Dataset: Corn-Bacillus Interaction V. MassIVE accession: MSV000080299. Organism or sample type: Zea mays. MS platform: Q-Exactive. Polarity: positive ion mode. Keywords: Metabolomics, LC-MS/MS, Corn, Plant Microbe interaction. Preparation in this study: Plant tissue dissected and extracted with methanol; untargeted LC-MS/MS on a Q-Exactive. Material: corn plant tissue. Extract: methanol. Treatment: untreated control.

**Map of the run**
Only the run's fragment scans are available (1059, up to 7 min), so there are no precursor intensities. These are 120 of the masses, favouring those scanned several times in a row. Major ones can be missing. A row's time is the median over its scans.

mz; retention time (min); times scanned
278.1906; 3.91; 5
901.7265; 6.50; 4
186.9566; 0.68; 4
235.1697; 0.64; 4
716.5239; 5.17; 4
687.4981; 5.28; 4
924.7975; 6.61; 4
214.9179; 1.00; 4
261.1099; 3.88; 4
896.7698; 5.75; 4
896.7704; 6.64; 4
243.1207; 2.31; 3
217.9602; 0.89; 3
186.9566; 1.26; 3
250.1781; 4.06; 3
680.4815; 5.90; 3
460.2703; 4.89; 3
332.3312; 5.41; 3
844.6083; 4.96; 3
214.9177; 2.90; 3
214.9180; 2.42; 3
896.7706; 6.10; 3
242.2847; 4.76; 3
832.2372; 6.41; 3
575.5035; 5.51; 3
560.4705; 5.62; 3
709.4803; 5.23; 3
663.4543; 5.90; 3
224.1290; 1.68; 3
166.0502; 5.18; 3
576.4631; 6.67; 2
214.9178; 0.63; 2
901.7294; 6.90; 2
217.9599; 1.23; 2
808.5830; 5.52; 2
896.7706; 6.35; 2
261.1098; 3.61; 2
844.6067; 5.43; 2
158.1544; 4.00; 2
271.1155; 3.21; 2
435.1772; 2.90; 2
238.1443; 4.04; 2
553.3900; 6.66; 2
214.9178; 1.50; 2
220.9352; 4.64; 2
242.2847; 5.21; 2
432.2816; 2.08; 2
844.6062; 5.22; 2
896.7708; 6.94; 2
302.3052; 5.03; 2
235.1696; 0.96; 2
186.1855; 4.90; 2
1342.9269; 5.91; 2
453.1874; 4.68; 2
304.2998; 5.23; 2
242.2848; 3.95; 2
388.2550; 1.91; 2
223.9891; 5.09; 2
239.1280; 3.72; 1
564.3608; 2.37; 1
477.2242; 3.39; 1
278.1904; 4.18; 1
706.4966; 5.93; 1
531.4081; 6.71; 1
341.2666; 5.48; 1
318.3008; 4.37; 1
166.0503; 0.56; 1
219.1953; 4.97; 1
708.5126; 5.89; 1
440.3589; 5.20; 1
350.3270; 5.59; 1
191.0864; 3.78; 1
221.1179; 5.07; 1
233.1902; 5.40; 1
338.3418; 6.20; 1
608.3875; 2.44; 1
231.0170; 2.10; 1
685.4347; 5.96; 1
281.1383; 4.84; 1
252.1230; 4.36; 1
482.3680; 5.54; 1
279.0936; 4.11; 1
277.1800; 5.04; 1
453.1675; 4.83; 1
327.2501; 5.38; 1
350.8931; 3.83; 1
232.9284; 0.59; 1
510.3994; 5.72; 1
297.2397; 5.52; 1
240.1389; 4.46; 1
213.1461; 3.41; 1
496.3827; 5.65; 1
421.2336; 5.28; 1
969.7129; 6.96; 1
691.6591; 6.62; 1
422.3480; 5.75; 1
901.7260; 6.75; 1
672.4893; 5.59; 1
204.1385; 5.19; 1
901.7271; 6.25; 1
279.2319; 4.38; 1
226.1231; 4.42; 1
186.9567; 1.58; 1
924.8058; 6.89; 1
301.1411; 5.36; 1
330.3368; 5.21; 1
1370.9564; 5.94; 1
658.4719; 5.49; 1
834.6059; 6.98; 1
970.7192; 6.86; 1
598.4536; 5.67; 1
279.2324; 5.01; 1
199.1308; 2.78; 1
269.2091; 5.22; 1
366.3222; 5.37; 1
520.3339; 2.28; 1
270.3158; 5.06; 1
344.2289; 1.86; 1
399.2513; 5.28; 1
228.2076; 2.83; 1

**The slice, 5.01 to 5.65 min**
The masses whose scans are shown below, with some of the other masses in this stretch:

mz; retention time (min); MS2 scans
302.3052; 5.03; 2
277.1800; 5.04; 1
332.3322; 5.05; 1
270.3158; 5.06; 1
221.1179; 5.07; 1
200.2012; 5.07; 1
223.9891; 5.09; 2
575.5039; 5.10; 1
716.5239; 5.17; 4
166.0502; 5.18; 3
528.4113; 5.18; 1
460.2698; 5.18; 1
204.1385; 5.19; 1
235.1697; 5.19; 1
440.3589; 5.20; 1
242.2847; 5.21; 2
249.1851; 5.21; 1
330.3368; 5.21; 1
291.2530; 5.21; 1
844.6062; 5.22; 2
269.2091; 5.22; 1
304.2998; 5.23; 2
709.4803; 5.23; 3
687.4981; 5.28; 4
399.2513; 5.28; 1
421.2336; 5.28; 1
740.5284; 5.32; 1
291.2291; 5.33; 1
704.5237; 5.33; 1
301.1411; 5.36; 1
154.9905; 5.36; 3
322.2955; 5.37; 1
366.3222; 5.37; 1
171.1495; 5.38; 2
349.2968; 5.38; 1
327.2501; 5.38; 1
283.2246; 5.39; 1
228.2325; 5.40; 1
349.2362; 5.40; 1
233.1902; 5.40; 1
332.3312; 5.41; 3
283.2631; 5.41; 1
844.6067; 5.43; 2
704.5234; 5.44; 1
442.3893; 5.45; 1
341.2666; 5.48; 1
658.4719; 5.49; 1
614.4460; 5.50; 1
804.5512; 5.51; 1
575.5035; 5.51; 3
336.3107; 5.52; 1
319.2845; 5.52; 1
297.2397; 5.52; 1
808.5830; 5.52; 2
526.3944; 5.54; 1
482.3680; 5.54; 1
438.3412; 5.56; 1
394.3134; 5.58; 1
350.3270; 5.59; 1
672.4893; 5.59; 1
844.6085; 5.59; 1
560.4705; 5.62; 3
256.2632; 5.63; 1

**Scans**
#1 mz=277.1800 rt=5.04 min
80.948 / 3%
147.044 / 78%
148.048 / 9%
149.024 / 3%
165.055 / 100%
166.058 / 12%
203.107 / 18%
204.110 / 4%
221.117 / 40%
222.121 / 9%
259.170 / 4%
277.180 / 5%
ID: The ion is C17H25O3+. Estimated probability 1.00. Likely class: Cinnamic acids and derivatives.
Assigned peaks:
147.044 C9H7O2+ (C8H18O lost)
165.055 C9H9O3+ (C8H16 lost)
203.107 C13H15O2+ (C4H10O lost)
221.117 C13H17O3+ (C4H8 lost)
259.170 C17H23O2+ (H2O lost)
277.180 C17H25O3+ precursor

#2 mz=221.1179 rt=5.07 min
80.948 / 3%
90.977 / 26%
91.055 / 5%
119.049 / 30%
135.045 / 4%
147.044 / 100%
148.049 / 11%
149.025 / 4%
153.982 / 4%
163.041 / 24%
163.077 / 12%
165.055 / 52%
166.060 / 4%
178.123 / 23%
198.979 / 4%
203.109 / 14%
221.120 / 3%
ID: Ion C13H17O3+, likely [M+H]+ of C13H16O3; structure open. Estimated probability 0.97.
Assigned peaks:
91.055 C7H7+ (C6H10O3 lost)
119.049 C8H7O+ (C5H10O2 lost)
135.045 C8H7O2+ (C5H10O lost)
147.044 C9H7O2+ (C4H10O lost)
165.055 C9H9O3+ (C4H8 lost)
221.120 C13H17O3+ precursor
Candidates for C13H16O3 [M+H]+, with the chance of each:
butyl (E)-3-(4-hydroxyphenyl)prop-2-enoate, CCCCOC(=O)C=Cc1ccc(O)cc1: 0.12
butan-2-yl (E)-3-(4-hydroxyphenyl)prop-2-enoate, CCC(C)OC(=O)C=Cc1ccc(O)cc1: 0.05
3-(4-butoxyphenyl)prop-2-enoic acid, CCCCOc1ccc(C=CC(=O)O)cc1: 0.04
not listed: 0.79

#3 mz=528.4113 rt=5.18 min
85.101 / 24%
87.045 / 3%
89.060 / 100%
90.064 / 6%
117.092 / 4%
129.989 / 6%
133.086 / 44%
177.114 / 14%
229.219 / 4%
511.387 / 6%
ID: Ion C26H58NO9+, likely [M+NH4]+ of C26H54O9; structure open. Estimated probability 0.96. Likely class: Organooxygen compounds.
Assigned peaks:
85.101 C6H13+
89.060 C4H9O2+
117.092 C6H13O2+
133.086 C6H13O3+
177.114 C11H15NO+•
511.387 C26H55O9+ (NH3 lost)
Candidates for C26H54O9 [M+NH4]+, with the chance of each:
CCCCCCCCCCOCCOCCOCCOCCOCCOCCOCCOCCO: 0.47
CC(C)CCCCCCCOCCOCCOCCOCCOCCOCCOCCOCCO: 0.08
CCCCCC(CCC)COCCOCCOCCOCCOCCOCCOCCOCCO: 0.04
not listed: 0.41

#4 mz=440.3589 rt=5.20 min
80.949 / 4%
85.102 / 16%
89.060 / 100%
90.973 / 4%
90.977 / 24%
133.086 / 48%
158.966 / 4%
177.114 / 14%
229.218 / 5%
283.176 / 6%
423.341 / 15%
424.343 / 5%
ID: Ion C22H50NO7+, likely [M+NH4]+ of C22H46O7; structure open. Estimated probability 0.94. Likely class: Organooxygen compounds.
Assigned peaks:
85.102 C6H13+
89.060 C4H9O2+
133.086 C6H13O3+
177.114 C11H15NO+•
229.218 C14H29O2+
283.176 C12H27O7+ (C10H23N lost)
Candidates for C22H46O7 [M+NH4]+, with the chance of each:
CCCCCCCCCCOCCOCCOCCOCCOCCOCCO: 0.45
CC(C)CCCCCCCOCCOCCOCCOCCOCCOCCO: 0.06
not listed: 0.49

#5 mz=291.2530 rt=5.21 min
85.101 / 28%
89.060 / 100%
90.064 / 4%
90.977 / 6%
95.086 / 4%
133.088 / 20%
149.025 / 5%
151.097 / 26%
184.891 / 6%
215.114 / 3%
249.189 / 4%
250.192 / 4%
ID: Ion C16H35O4+, likely [M+H]+ of C16H34O4; structure open. Estimated probability 0.98. Likely class: Organooxygen compounds.
Assigned peaks:
85.101 C6H13+
95.086 C7H11+
151.097 C6H15O4+ (C10H20 lost)

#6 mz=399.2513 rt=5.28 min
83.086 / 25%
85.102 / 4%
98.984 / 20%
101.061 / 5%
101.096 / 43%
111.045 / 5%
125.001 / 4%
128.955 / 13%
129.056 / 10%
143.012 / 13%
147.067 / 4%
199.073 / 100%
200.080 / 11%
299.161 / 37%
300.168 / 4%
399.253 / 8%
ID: [M+H]+ of C18H39O7P. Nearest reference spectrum Tri(butoxyethyl)phosphate, CCCCOCCOP(=O)(OCCOCCCC)OCCOCCCC; the fit is partial, so an isomer is as likely. (Organic acids and derivatives / Organic phosphoric acids and derivatives).
Assigned peaks:
83.086 C6H11+
98.984 H4O4P+
101.096 C6H13O+
199.073 C6H16O5P+
299.161 C12H28O6P+ (C6H12O lost)
399.253 C18H40O7P+ precursor

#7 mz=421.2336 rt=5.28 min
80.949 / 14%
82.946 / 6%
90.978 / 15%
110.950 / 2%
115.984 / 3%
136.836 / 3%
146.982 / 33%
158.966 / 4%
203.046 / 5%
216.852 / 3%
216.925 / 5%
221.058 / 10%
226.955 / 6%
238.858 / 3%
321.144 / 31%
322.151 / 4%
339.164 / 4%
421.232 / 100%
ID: Elutes with scan 6, and the two masses fit one molecule, C18H39O7P, as [M+H]+ there and [M+Na]+ here. [M+Na]+ of C18H39O7P, probably Tri(butoxyethyl)phosphate, CCCCOCCOP(=O)(OCCOCCCC)OCCOCCCC. Estimated probability 0.86. Likely class: Organic phosphoric acids and derivatives.
Assigned peaks:
146.982 C2H5NaO4P+
321.144 C12H27NaO6P+ (C6H12O lost)
421.232 C18H39NaO7P+ precursor
Candidates for C18H39O7P [M+Na]+, with the chance of each:
Tri(butoxyethyl)phosphate, CCCCOCCOP(=O)(OCCOCCCC)OCCOCCCC: 0.86
not listed: 0.14

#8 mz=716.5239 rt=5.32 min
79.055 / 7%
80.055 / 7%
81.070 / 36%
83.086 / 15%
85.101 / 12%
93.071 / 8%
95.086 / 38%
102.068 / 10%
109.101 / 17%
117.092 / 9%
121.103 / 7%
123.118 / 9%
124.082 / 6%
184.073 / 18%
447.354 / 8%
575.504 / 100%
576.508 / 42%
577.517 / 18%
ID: The ion is C39H75NO8P+. Estimated probability 1.00.
Assigned peaks:
79.055 C6H7+
81.070 C6H9+
83.086 C6H11+
85.101 C6H13+
93.071 C7H9+
95.086 C7H11+
109.101 C8H13+
184.073 C5H15NO4P+
575.504 C37H67O4+ (C2H8NO4P lost)
577.517 C37H69O4+ (C2H6NO4P lost)

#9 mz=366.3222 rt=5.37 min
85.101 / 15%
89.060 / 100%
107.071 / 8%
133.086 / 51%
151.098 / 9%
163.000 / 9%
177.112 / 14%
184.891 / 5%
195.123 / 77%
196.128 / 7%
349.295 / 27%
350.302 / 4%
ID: Ion C19H44NO5+, likely [M+NH4]+ of C19H40O5; structure open. Estimated probability 0.99. Likely class: Organooxygen compounds.
Assigned peaks:
85.101 C6H13+
107.071 C4H11O3+
195.123 C8H19O5+ (C11H25N lost)
349.295 C19H41O5+ (NH3 lost)
Candidates for C19H40O5 [M+NH4]+, with the chance of each:
2-[2-[2-(2-undecoxyethoxy)ethoxy]ethoxy]ethanol, CCCCCCCCCCCOCCOCCOCCOCCO: 0.49
not listed: 0.51

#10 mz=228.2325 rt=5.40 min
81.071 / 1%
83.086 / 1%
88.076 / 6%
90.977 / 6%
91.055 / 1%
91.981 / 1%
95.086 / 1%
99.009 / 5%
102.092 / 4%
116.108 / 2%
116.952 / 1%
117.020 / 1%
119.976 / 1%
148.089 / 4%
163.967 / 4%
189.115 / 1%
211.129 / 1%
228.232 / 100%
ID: Ion C14H30NO+, likely [M+H]+ of C14H29NO; structure open.

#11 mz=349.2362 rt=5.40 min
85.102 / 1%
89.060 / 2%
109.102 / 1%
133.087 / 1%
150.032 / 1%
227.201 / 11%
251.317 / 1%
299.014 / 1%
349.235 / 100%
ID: Best ion formula, uncertain: C19H34NaO4+. This scan alone may not settle the call. Estimated probability 0.53.
Assigned peaks:
85.102 C6H13+
109.102 C8H13+
227.201 C14H27O2+ (C5H7NaO2 lost)
349.235 C19H34NaO4+ precursor

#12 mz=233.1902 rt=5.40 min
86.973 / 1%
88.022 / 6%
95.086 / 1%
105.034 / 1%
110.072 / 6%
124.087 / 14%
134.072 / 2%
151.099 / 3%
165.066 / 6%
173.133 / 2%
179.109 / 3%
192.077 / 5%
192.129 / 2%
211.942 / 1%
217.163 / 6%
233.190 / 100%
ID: The ion is C16H25O+. This scan alone may not settle the call.

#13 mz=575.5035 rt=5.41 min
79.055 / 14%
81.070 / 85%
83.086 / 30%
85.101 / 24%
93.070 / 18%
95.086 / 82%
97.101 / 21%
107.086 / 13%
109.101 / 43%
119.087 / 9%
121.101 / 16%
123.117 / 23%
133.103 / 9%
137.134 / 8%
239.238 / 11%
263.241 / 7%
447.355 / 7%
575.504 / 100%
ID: Best ion formula, uncertain: C37H67O4+. The call may need more than this one scan. Estimated probability 0.60.
Assigned peaks:
79.055 C6H7+
81.070 C6H9+
83.086 C6H11+
85.101 C6H13+
93.070 C7H9+
95.086 C7H11+
97.101 C7H13+
107.086 C8H11+
109.101 C8H13+
121.101 C9H13+
123.117 C9H15+
239.238 C16H31O+
575.504 C37H67O4+ precursor

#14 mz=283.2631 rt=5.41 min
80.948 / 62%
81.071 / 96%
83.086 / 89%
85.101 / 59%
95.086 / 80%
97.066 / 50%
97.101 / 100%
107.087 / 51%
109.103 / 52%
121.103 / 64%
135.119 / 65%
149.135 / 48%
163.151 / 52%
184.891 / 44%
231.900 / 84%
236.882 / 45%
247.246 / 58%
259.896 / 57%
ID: The ion is C18H35O2+.

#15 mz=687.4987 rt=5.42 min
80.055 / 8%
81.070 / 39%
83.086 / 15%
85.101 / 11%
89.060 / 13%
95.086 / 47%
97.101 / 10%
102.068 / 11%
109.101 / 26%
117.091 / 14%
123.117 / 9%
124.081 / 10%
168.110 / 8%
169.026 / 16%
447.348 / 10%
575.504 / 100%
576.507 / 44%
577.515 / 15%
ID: Ion C38H72O8P+, likely [M+H]+ of C38H71O8P; structure open. Estimated probability 0.85. Likely class: Glycerophospholipids.
Assigned peaks:
81.070 C6H9+
83.086 C6H11+
85.101 C6H13+
95.086 C7H11+
97.101 C7H13+
109.101 C8H13+
117.091 C6H13O2+
123.117 C9H15+
169.026 C4H10O5P+
447.348 C28H47O4+
575.504 C37H67O4+ (CH5O4P lost)
Candidates for C38H71O8P [M+H]+, with the chance of each:
CCCCCC=CCC=CCCCCCCCC(=O)OC(COC(=O)CCCCCCCCCCCCCCC)COP(=O)(O)OC: 0.21
CCCCCCCC=CCCCCCCCC(=O)OCC(COP(=O)(O)OC)OC(=O)CCCCCCCC=CCCCCCCC: 0.05
not listed: 0.74

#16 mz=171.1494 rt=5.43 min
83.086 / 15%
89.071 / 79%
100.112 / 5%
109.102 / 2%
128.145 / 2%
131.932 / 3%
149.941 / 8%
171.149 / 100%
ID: Ion C9H19N2O+, likely [M+H]+ of C9H18N2O; structure open. Estimated probability 0.91.
Assigned peaks:
83.086 C6H11+ (C3H8N2O lost)
89.071 C3H9N2O+ (C6H10 lost)
100.112 C6H14N+ (C3H5NO lost)
171.149 C9H19N2O+ precursor
Candidates for C9H18N2O [M+H]+, with the chance of each:
2-amino-N-cyclohexylpropanamide, CC(N)C(=O)NC1CCCCC1: 0.08
2-(methylamino)-N-(1-methylcyclopentyl)acetamide, CNCC(=O)NC1(C)CCCC1: 0.04
1-Cyclohexyl-3-ethylurea, CCNC(=O)NC1CCCCC1: 0.04
not listed: 0.84

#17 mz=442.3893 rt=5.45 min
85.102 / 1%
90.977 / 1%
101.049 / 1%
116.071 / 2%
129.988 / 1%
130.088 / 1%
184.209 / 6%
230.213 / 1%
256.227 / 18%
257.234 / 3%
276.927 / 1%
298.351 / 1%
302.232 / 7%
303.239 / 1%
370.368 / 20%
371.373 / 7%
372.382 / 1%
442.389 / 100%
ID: Best ion formula, uncertain: C26H52NO4+. Estimated probability 0.66.
Assigned peaks:
85.102 C6H13+
116.071 C5H10NO2+
256.227 C15H30NO2+ (C11H22O2 lost)
302.232 C16H32NO4+ (C10H20 lost)
370.368 C23H48NO2+ (C3H4O2 lost)
442.389 C26H52NO4+ precursor

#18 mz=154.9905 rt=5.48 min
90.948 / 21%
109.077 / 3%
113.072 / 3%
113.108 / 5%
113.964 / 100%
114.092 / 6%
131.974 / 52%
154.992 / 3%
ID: Likely inorganic or metal-containing ion. Estimated probability 0.80.

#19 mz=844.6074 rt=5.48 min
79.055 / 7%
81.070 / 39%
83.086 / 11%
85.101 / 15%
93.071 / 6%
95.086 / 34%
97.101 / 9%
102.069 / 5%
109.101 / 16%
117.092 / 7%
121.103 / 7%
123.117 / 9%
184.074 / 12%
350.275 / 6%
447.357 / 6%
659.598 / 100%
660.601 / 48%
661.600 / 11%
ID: PS 40:2, C46H86NO10P, [M+H]+; phosphatidylserine by its class-specific fragments.
Assigned peaks:
79.055 C6H7+
81.070 C6H9+
83.086 C6H11+
85.101 C6H13+
95.086 C7H11+
97.101 C7H13+
109.101 C8H13+
123.117 C9H15+
447.357 C25H52O4P+
659.598 C43H79O4+ (C3H8NO6P lost)

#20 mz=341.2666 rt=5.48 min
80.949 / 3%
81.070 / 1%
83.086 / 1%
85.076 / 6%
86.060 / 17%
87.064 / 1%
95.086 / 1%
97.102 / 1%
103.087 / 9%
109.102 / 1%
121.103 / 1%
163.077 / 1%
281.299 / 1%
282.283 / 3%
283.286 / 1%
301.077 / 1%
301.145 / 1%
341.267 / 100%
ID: No annotation.

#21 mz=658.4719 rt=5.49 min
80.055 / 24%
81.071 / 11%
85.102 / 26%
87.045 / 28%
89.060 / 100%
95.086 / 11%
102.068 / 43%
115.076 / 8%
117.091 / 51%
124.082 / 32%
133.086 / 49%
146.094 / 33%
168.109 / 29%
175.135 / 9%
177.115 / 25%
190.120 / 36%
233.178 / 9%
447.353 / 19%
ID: The ion is C32H68NO12+. Estimated probability 0.99.
Assigned peaks:
81.071 C6H9+
85.102 C6H13+
87.045 C4H7O2+
89.060 C4H9O2+
95.086 C7H11+
115.076 C6H11O2+
117.091 C6H13O2+
133.086 C6H13O3+
177.115 C11H15NO+•

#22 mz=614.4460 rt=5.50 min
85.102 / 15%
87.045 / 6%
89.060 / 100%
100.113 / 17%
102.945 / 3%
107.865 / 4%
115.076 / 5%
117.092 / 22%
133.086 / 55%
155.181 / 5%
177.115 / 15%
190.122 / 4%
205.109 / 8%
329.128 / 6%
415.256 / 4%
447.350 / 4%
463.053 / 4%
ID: Ion C30H64NO11+, likely [M+NH4]+ of C30H60O11; structure open. Estimated probability 0.93.
Assigned peaks:
85.102 C6H13+
87.045 C4H7O2+
89.060 C4H9O2+
115.076 C6H11O2+
133.086 C6H13O3+
177.115 C11H15NO+•
190.122 C12H16NO+
415.256 C18H39O10+ (C12H25NO lost)
Candidates for C30H60O11 [M+NH4]+, with the chance of each:
CCCCCCCCCCCOCCOCCOCCOCCOCCOCCOCCOCCOCCC(=O)O (in silico): 0.11
CCCCCCCCCCCC(=O)OCCOCCOCCOCCOCCOCCOCCOCCOCCO: 0.06
CCCCCCCCCCCOCCOCCOCCOCCOCCOCCOCCOCCOCC(=O)OC (in silico): 0.06
not listed: 0.77

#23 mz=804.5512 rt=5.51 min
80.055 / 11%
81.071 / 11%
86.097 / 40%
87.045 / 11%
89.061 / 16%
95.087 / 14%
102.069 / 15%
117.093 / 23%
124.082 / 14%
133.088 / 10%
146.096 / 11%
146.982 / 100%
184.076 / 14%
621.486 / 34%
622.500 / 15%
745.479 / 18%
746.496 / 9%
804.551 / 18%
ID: Best ion formula, uncertain: C44H80NNaO8P+. Estimated probability 0.78.
Assigned peaks:
86.097 C5H12N+
87.045 C4H7O2+
95.087 C7H11+
146.096 C10H12N+
146.982 C2H5NaO4P+
184.076 C12H10NO+
745.479 C41H71NaO8P+ (C3H9N lost)
804.551 C44H80NNaO8P+ precursor

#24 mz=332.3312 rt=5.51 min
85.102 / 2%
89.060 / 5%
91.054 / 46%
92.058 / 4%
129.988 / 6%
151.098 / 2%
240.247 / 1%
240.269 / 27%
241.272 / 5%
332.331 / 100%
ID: Benzyl-dimethyl-tetradecylammonium, CCCCCCCCCCCCCC[N+](C)(C)Cc1ccccc1 or a close isomer (C23H42N, [M]+). Estimated probability 0.94. Likely class: Benzene and substituted derivatives.
Assigned peaks:
85.102 C6H13+
91.054 C7H7+
240.269 C16H34N+ (C7H8 lost)
332.331 C23H42N+ precursor

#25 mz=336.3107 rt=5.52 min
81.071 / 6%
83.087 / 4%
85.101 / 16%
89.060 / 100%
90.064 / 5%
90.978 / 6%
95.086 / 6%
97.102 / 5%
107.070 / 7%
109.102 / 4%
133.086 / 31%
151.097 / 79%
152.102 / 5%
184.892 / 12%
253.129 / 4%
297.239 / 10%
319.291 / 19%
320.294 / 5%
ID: [M+NH4]+ of C18H38O4; probably Triethylene Glycol Monododecyl Ether, CCCCCCCCCCCCOCCOCCOCCO or a near isomer. Estimated probability 0.70. Likely class: Organooxygen compounds.
Assigned peaks:
81.071 C6H9+
85.101 C6H13+
95.086 C7H11+
97.102 C7H13+
107.070 C4H11O3+
151.097 C6H15O4+ (C12H27N lost)

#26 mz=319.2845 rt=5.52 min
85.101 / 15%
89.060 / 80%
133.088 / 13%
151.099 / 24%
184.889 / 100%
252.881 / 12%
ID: Appears at about the same time as scan 25, and the two masses fit one molecule, C18H38O4, as [M+NH4]+ there and [M+H]+ here. The ion is then C18H39O4+.

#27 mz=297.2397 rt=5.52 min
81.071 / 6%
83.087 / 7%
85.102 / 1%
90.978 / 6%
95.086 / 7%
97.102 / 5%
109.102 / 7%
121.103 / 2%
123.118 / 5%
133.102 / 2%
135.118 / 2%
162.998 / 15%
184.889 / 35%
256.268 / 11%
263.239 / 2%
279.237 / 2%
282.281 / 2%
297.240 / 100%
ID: Unassigned.

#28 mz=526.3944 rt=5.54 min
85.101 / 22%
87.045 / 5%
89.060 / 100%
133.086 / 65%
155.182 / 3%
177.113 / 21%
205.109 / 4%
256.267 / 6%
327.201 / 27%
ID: Ion C26H56NO9+, likely [M+NH4]+ of C26H52O9; structure open. Estimated probability 0.79.
Assigned peaks:
85.101 C6H13+
87.045 C4H7O2+
89.060 C4H9O2+
133.086 C6H13O3+
177.113 C8H17O4+
327.201 C14H31O8+ (C12H25NO lost)
Candidates for C26H52O9 [M+NH4]+, with the chance of each:
CCCCCCCCCCCOCCOCCOCCOCCOCCOCCOCCOC=O (in silico): 0.14
not listed: 0.86

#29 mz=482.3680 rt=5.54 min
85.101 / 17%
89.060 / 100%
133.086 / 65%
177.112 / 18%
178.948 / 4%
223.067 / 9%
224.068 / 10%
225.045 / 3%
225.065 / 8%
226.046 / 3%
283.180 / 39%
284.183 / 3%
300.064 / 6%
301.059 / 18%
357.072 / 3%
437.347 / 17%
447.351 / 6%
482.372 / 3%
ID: Ion C24H52NO8+, likely [M+NH4]+ of C24H48O8; structure open. Estimated probability 0.80.
Assigned peaks:
85.101 C6H13+
89.060 C4H9O2+
133.086 C6H13O3+
177.112 C8H17O4+
437.347 C23H49O7+ (CH3NO lost)
482.372 C24H52NO8+ precursor

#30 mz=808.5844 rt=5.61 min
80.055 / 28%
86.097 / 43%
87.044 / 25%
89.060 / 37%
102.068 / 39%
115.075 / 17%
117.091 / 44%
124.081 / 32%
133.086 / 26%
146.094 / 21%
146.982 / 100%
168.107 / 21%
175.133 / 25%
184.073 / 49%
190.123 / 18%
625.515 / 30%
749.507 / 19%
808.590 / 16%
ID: Ion C44H84NNaO8P+, likely [M+Na]+ of C44H84NO8P; structure open. Estimated probability 0.75. Likely class: Glycerophospholipids.
Assigned peaks:
86.097 C5H12N+
87.044 C4H7O2+
115.075 C6H11O2+
117.091 C6H13O2+
146.094 C8H13NNa+
146.982 C2H5NaO4P+
175.133 C9H19O3+
190.123 C12H16NO+
749.507 C41H75NaO8P+ (C3H9N lost)
808.590 C44H84NNaO8P+ precursor

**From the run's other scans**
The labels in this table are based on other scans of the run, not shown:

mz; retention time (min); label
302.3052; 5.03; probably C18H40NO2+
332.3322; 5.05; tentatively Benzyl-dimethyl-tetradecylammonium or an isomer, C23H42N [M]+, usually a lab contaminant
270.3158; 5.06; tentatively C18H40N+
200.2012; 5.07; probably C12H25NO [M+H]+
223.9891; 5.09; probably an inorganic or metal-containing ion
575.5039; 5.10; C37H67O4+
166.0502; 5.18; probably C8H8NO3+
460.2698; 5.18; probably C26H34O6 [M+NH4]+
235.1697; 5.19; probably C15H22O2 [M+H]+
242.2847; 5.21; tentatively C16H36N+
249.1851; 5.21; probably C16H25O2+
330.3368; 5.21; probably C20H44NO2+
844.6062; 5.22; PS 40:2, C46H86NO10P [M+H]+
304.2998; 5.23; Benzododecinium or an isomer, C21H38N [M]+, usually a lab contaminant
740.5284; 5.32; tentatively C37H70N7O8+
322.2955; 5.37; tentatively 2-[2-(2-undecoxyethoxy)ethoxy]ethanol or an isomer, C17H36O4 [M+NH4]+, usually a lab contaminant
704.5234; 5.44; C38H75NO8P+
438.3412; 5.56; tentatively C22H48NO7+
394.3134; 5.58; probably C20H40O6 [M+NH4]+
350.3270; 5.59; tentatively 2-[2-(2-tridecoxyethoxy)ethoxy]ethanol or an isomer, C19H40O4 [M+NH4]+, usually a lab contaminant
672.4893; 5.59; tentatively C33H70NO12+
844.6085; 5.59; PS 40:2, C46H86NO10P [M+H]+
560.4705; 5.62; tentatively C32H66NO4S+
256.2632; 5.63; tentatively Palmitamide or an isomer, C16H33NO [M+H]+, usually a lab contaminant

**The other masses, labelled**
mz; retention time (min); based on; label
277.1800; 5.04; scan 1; C17H25O3+
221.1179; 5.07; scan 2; probably C13H16O3 [M+H]+
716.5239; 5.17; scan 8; C39H75NO8P+
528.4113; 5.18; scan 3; probably C26H54O9 [M+NH4]+
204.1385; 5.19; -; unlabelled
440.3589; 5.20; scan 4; probably C22H46O7 [M+NH4]+
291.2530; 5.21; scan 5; probably C16H34O4 [M+H]+
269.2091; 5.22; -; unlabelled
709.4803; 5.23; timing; probably [M+Na]+ of the molecule that gives 687.4981 (C38H71O8P)
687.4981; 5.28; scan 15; probably C38H71O8P [M+H]+
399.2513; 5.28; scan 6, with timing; probably [M+H]+ of the molecule that gives 421.2336 (likely Tri(butoxyethyl)phosphate), usually a lab contaminant
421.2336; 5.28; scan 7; likely Tri(butoxyethyl)phosphate, C18H39O7P [M+Na]+, usually a lab contaminant
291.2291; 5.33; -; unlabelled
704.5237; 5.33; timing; probably [M+NH4]+ of the molecule that gives 687.4981 (C38H71O8P)
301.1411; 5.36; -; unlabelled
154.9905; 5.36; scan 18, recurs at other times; probably an inorganic or metal-containing ion (perhaps background, or a peak's tail)
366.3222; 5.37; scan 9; probably C19H40O5 [M+NH4]+
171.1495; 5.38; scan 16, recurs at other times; probably C9H18N2O [M+H]+ (perhaps background, or a peak's tail)
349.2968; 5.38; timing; probably [M+H]+ of the molecule that gives 366.3222 (C19H40O5)
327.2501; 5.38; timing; probably [M+Na]+ of the molecule that gives 322.2955 (tentatively 2-[2-(2-undecoxyethoxy)ethoxy]ethanol or an isomer), usually a lab contaminant
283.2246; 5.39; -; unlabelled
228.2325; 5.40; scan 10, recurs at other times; probably C14H29NO [M+H]+ (perhaps background, or a peak's tail)
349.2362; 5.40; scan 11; tentatively C19H34NaO4+
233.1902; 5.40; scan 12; probably C16H25O+
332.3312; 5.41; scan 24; Benzyl-dimethyl-tetradecylammonium or an isomer, C23H42N [M]+, usually a lab contaminant
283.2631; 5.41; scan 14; probably C18H35O2+
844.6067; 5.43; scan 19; PS 40:2, C46H86NO10P [M+H]+
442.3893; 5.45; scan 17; tentatively C26H52NO4+
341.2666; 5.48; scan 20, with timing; probably [M+Na]+ of the molecule that gives 336.3107 (likely Triethylene Glycol Monododecyl Ether or an isomer), usually a lab contaminant
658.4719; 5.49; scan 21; C32H68NO12+
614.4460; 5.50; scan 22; probably C30H60O11 [M+NH4]+
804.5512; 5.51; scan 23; tentatively C44H80NNaO8P+
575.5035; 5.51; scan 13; tentatively C37H67O4+
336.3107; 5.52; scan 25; likely Triethylene Glycol Monododecyl Ether or an isomer, C18H38O4 [M+NH4]+, usually a lab contaminant
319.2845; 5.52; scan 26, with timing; probably [M+H]+ of the molecule that gives 336.3107 (likely Triethylene Glycol Monododecyl Ether or an isomer), usually a lab contaminant
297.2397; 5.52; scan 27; unlabelled
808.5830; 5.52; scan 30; probably C44H84NO8P [M+Na]+
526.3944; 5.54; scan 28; probably C26H52O9 [M+NH4]+
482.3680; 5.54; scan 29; probably C24H48O8 [M+NH4]+

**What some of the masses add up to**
- At 5.28 min, 3 masses probably come from one molecule, C38H71O8P: 687.4981 [M+H]+, 709.4803 [M+Na]+ and 704.5237 [M+NH4]+.
- At 5.28 min, 2 masses probably come from one molecule, likely Tri(butoxyethyl)phosphate (C18H39O7P), usually a lab contaminant: 421.2336 [M+Na]+ and 399.2513 [M+H]+.
- At 5.37 min, 2 masses probably come from one molecule, tentatively 2-[2-(2-undecoxyethoxy)ethoxy]ethanol or an isomer (C17H36O4), usually a lab contaminant: 322.2955 [M+NH4]+ and 327.2501 [M+Na]+.
- At 5.37 min, 2 masses probably come from one molecule, C19H40O5: 366.3222 [M+NH4]+ and 349.2968 [M+H]+.
- At 5.52 min, 3 masses probably come from one molecule, likely Triethylene Glycol Monododecyl Ether or an isomer (C18H38O4), usually a lab contaminant: 336.3107 [M+NH4]+, 319.2845 [M+H]+ and 341.2666 [M+Na]+.